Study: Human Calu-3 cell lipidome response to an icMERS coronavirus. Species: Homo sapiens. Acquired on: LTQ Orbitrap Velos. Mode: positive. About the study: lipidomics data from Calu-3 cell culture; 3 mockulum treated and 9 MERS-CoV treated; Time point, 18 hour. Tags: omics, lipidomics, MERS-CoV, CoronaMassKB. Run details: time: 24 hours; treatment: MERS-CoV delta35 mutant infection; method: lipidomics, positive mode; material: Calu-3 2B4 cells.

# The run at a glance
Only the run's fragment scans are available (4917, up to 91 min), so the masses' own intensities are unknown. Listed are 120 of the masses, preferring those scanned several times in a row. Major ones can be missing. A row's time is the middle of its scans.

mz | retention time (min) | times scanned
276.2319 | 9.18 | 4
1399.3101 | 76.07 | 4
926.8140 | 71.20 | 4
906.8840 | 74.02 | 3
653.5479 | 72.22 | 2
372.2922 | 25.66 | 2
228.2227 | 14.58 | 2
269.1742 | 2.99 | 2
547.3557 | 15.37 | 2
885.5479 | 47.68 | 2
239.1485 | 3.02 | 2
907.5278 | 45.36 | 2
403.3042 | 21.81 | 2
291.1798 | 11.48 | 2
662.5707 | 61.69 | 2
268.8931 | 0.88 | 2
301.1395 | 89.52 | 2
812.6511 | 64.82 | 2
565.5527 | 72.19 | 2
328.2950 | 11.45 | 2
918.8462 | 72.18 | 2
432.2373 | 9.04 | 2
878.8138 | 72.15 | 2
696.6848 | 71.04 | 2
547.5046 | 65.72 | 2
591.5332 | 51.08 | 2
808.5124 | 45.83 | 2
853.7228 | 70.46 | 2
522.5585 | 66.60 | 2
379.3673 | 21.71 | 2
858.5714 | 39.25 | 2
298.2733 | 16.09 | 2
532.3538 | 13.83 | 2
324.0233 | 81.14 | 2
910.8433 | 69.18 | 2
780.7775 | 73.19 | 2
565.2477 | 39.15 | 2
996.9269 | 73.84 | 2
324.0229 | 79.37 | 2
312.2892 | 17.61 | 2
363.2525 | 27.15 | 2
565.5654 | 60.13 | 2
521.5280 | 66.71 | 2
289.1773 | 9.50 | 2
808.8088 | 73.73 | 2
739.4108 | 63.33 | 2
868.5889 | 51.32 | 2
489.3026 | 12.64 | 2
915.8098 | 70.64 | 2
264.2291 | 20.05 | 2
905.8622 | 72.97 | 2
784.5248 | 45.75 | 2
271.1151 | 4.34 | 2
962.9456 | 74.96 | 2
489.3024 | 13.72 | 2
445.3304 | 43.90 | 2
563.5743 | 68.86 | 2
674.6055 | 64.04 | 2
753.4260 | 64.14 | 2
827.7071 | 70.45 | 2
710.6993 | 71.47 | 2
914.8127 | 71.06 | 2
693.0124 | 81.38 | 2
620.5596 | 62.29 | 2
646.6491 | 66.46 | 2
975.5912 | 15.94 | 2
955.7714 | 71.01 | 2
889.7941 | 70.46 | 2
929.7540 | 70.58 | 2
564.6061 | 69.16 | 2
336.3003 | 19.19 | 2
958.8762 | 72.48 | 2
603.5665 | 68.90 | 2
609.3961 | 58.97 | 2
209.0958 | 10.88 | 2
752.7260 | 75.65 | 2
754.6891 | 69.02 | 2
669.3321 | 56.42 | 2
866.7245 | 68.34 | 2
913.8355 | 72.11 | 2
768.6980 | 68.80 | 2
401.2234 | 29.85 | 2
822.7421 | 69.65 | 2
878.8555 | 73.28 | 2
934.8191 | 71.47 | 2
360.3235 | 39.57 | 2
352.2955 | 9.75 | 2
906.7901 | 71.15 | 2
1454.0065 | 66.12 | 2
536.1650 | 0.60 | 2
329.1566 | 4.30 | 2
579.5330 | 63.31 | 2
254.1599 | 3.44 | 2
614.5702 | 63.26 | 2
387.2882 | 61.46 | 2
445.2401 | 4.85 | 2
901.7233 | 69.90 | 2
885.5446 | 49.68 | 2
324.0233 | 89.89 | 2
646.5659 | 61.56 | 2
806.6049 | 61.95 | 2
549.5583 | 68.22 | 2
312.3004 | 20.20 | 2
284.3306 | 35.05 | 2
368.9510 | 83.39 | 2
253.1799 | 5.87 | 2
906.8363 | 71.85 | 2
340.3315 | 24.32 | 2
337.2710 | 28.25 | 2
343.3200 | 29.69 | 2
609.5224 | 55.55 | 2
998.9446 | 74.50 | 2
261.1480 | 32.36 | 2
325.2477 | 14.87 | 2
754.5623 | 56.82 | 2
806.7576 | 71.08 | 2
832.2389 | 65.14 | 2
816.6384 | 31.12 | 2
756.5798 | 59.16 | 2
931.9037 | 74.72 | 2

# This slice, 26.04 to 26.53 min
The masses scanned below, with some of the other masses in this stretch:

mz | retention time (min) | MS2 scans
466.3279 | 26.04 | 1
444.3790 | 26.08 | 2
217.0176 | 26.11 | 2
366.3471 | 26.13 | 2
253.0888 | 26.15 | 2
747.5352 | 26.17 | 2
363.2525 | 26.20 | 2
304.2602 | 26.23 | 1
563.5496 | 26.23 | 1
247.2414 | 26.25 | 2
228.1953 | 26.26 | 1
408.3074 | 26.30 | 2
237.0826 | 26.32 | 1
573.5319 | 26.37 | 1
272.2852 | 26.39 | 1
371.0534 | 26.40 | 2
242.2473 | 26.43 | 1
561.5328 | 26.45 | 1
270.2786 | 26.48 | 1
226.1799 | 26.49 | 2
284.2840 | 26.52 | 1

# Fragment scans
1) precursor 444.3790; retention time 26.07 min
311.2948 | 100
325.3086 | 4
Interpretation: Formula candidates: C24H50N3O4+, score 0.47.

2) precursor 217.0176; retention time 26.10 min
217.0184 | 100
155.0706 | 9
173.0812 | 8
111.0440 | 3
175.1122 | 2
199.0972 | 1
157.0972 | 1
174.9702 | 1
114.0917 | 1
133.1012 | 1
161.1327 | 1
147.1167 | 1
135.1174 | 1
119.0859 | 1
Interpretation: Losses from the precursor: C3H6 to 174.9702. Fragments with one fitting formula: 111.0440 C6H7O2+.

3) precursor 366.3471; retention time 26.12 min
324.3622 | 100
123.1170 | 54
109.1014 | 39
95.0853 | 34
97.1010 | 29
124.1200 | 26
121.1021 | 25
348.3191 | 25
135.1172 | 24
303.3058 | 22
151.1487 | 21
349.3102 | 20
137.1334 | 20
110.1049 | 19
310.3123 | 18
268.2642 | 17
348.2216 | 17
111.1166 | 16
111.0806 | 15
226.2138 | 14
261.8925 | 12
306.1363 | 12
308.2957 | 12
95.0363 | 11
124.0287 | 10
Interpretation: Fragments with one fitting formula: 151.1487 C11H19+, 137.1334 C10H17+, 135.1172 C10H15+, 123.1170 C9H15+, 121.1021 C9H13+, 111.1166 C8H15+, 111.0806 C7H11O+, 109.1014 C8H13+, 97.1010 C7H13+, 95.0853 C7H11+.

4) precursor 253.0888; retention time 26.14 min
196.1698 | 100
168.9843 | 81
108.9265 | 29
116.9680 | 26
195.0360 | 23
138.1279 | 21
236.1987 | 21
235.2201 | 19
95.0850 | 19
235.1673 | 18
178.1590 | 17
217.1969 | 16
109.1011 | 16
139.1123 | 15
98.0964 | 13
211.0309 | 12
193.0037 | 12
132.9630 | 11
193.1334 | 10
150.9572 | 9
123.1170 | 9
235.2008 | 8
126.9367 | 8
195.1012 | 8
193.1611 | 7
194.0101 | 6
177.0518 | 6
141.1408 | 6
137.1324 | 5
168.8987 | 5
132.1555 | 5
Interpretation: Fragments with one fitting formula: 139.1123 C9H15O+, 123.1170 C9H15+, 109.1011 C8H13+, 95.0850 C7H11+.

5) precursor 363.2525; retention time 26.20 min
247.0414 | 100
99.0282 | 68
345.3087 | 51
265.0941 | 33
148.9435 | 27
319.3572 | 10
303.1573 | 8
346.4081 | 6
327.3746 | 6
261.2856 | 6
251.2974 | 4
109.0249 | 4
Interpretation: Composition C22H35O4+; not identified further. A better scan would help confirm this. Much of the strong signal is not assigned to this ion.

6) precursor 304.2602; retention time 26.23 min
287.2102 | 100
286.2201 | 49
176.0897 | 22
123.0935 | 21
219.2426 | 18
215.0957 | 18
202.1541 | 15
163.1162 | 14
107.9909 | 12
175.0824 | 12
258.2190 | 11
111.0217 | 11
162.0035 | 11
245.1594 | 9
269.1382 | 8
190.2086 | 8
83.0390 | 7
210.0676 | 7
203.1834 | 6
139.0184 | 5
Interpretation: Composition C18H35NNaO+; not identified further. Another ion of the same compound would help confirm this. Much of the strong signal is not assigned to this ion.

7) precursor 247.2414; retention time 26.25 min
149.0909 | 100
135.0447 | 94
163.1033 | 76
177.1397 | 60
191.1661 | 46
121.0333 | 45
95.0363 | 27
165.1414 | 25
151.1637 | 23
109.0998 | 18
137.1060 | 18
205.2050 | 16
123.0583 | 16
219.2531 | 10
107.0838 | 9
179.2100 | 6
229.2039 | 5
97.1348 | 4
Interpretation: Composition C18H31+; not identified further. A better scan would help confirm this. Much of the strong signal is not assigned to this ion.

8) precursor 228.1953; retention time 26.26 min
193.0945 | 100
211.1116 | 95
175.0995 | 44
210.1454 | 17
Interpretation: Ion formula probably C13H26NO2+. A better scan would help confirm this. Much of the strong signal is not assigned to this ion.

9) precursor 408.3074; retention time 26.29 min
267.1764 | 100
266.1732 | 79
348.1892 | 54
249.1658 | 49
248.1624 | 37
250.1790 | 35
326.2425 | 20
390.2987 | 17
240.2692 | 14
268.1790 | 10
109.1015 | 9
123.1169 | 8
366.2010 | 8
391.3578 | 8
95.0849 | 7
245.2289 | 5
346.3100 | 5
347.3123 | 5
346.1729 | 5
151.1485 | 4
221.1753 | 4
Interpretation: Losses from the precursor: H2O to 390.2987. Fragments with one fitting formula: 123.1169 C9H15+, 109.1015 C8H13+.

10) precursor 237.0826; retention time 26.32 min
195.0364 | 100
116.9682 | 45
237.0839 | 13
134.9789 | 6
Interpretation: Reads as inorganic or metal-containing ion.

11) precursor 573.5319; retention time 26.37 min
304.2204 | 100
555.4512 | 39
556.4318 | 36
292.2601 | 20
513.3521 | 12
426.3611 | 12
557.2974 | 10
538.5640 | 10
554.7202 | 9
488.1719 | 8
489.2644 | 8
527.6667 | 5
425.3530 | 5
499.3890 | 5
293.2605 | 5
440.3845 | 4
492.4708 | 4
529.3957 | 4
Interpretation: Composition C35H70N2NaO2+; not identified further. Another ion of the same compound would help confirm this.

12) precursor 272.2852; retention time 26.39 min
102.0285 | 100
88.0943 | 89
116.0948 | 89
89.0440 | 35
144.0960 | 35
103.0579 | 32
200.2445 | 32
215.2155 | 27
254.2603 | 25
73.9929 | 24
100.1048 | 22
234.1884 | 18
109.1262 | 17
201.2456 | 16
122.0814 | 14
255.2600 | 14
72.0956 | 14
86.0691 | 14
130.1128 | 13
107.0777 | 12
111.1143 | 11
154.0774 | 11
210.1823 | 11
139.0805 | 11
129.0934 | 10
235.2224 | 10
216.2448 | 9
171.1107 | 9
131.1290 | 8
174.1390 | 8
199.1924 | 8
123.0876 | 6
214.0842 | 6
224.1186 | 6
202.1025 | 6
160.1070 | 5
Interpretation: Losses from the precursor: NH3 to 255.2600.

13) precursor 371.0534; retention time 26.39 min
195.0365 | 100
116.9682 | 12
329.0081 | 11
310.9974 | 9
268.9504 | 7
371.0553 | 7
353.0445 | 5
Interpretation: Reads as metal adduct ion.

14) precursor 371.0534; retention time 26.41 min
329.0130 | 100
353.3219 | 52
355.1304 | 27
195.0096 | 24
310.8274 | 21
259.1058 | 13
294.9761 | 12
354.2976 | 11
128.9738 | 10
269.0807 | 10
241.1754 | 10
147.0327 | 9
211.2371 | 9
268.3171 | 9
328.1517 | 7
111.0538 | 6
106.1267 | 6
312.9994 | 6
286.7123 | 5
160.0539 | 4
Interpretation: Reads as metal adduct ion. A better scan would help confirm this.

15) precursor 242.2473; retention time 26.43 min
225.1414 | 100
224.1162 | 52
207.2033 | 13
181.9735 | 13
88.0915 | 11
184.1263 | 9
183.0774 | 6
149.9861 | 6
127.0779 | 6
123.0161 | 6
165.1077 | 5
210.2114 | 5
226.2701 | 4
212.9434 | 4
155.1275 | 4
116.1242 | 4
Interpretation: Ion formula probably C15H32NO+. A better scan would help confirm this. Much of the strong signal is not assigned to this ion.

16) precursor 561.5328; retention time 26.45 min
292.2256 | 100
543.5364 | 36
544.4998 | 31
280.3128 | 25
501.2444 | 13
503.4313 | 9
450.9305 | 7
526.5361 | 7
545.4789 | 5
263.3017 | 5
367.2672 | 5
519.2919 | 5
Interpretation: Ion formula probably C34H70N2NaO2+. Another ion of the same compound would help confirm this.
Peak formulas, by exact mass:
- 292.2256 C16H31NNaO2+

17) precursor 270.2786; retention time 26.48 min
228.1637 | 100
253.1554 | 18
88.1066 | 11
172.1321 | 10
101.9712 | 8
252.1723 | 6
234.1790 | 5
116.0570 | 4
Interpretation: Ion formula probably C17H36NO+. A better scan would help confirm this. Much of the strong signal is not assigned to this ion.

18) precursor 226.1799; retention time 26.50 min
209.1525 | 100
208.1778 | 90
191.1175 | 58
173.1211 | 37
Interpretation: Ion formula probably C13H24NO2+. A better scan would help confirm this. Much of the strong signal is not assigned to this ion.

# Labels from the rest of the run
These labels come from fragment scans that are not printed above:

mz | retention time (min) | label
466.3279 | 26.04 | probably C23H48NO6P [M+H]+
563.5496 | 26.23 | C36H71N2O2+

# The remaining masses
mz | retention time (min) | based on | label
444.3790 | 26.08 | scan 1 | unknown
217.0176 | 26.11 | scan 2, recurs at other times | unknown (perhaps background, or a peak's tail)
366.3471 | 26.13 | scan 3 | unknown
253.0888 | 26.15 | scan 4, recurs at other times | unknown (perhaps background, or a peak's tail)
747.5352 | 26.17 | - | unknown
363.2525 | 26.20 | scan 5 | probably C22H35O4+ (the spectrum may be mixed)
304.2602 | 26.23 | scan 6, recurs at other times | probably C18H35NNaO+ (the spectrum may be mixed) (perhaps background, or a peak's tail)
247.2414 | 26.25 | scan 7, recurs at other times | probably C18H31+ (the spectrum may be mixed) (perhaps background, or a peak's tail)
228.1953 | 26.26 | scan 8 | tentatively C13H26NO2+ (the spectrum may be mixed)
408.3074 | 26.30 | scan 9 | unknown
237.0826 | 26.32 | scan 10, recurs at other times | probably an inorganic or metal-containing ion (perhaps background, or a peak's tail)
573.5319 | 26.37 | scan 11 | probably C35H70N2NaO2+
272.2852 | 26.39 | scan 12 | unknown
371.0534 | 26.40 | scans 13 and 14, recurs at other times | probably a metal adduct ion (perhaps background, or a peak's tail)
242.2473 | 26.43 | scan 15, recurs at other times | tentatively C15H32NO+ (the spectrum may be mixed) (perhaps background, or a peak's tail)
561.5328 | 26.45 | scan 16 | tentatively C34H70N2NaO2+
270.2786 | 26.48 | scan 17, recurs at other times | tentatively C17H36NO+ (the spectrum may be mixed) (perhaps background, or a peak's tail)
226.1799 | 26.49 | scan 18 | tentatively C13H24NO2+ (the spectrum may be mixed)
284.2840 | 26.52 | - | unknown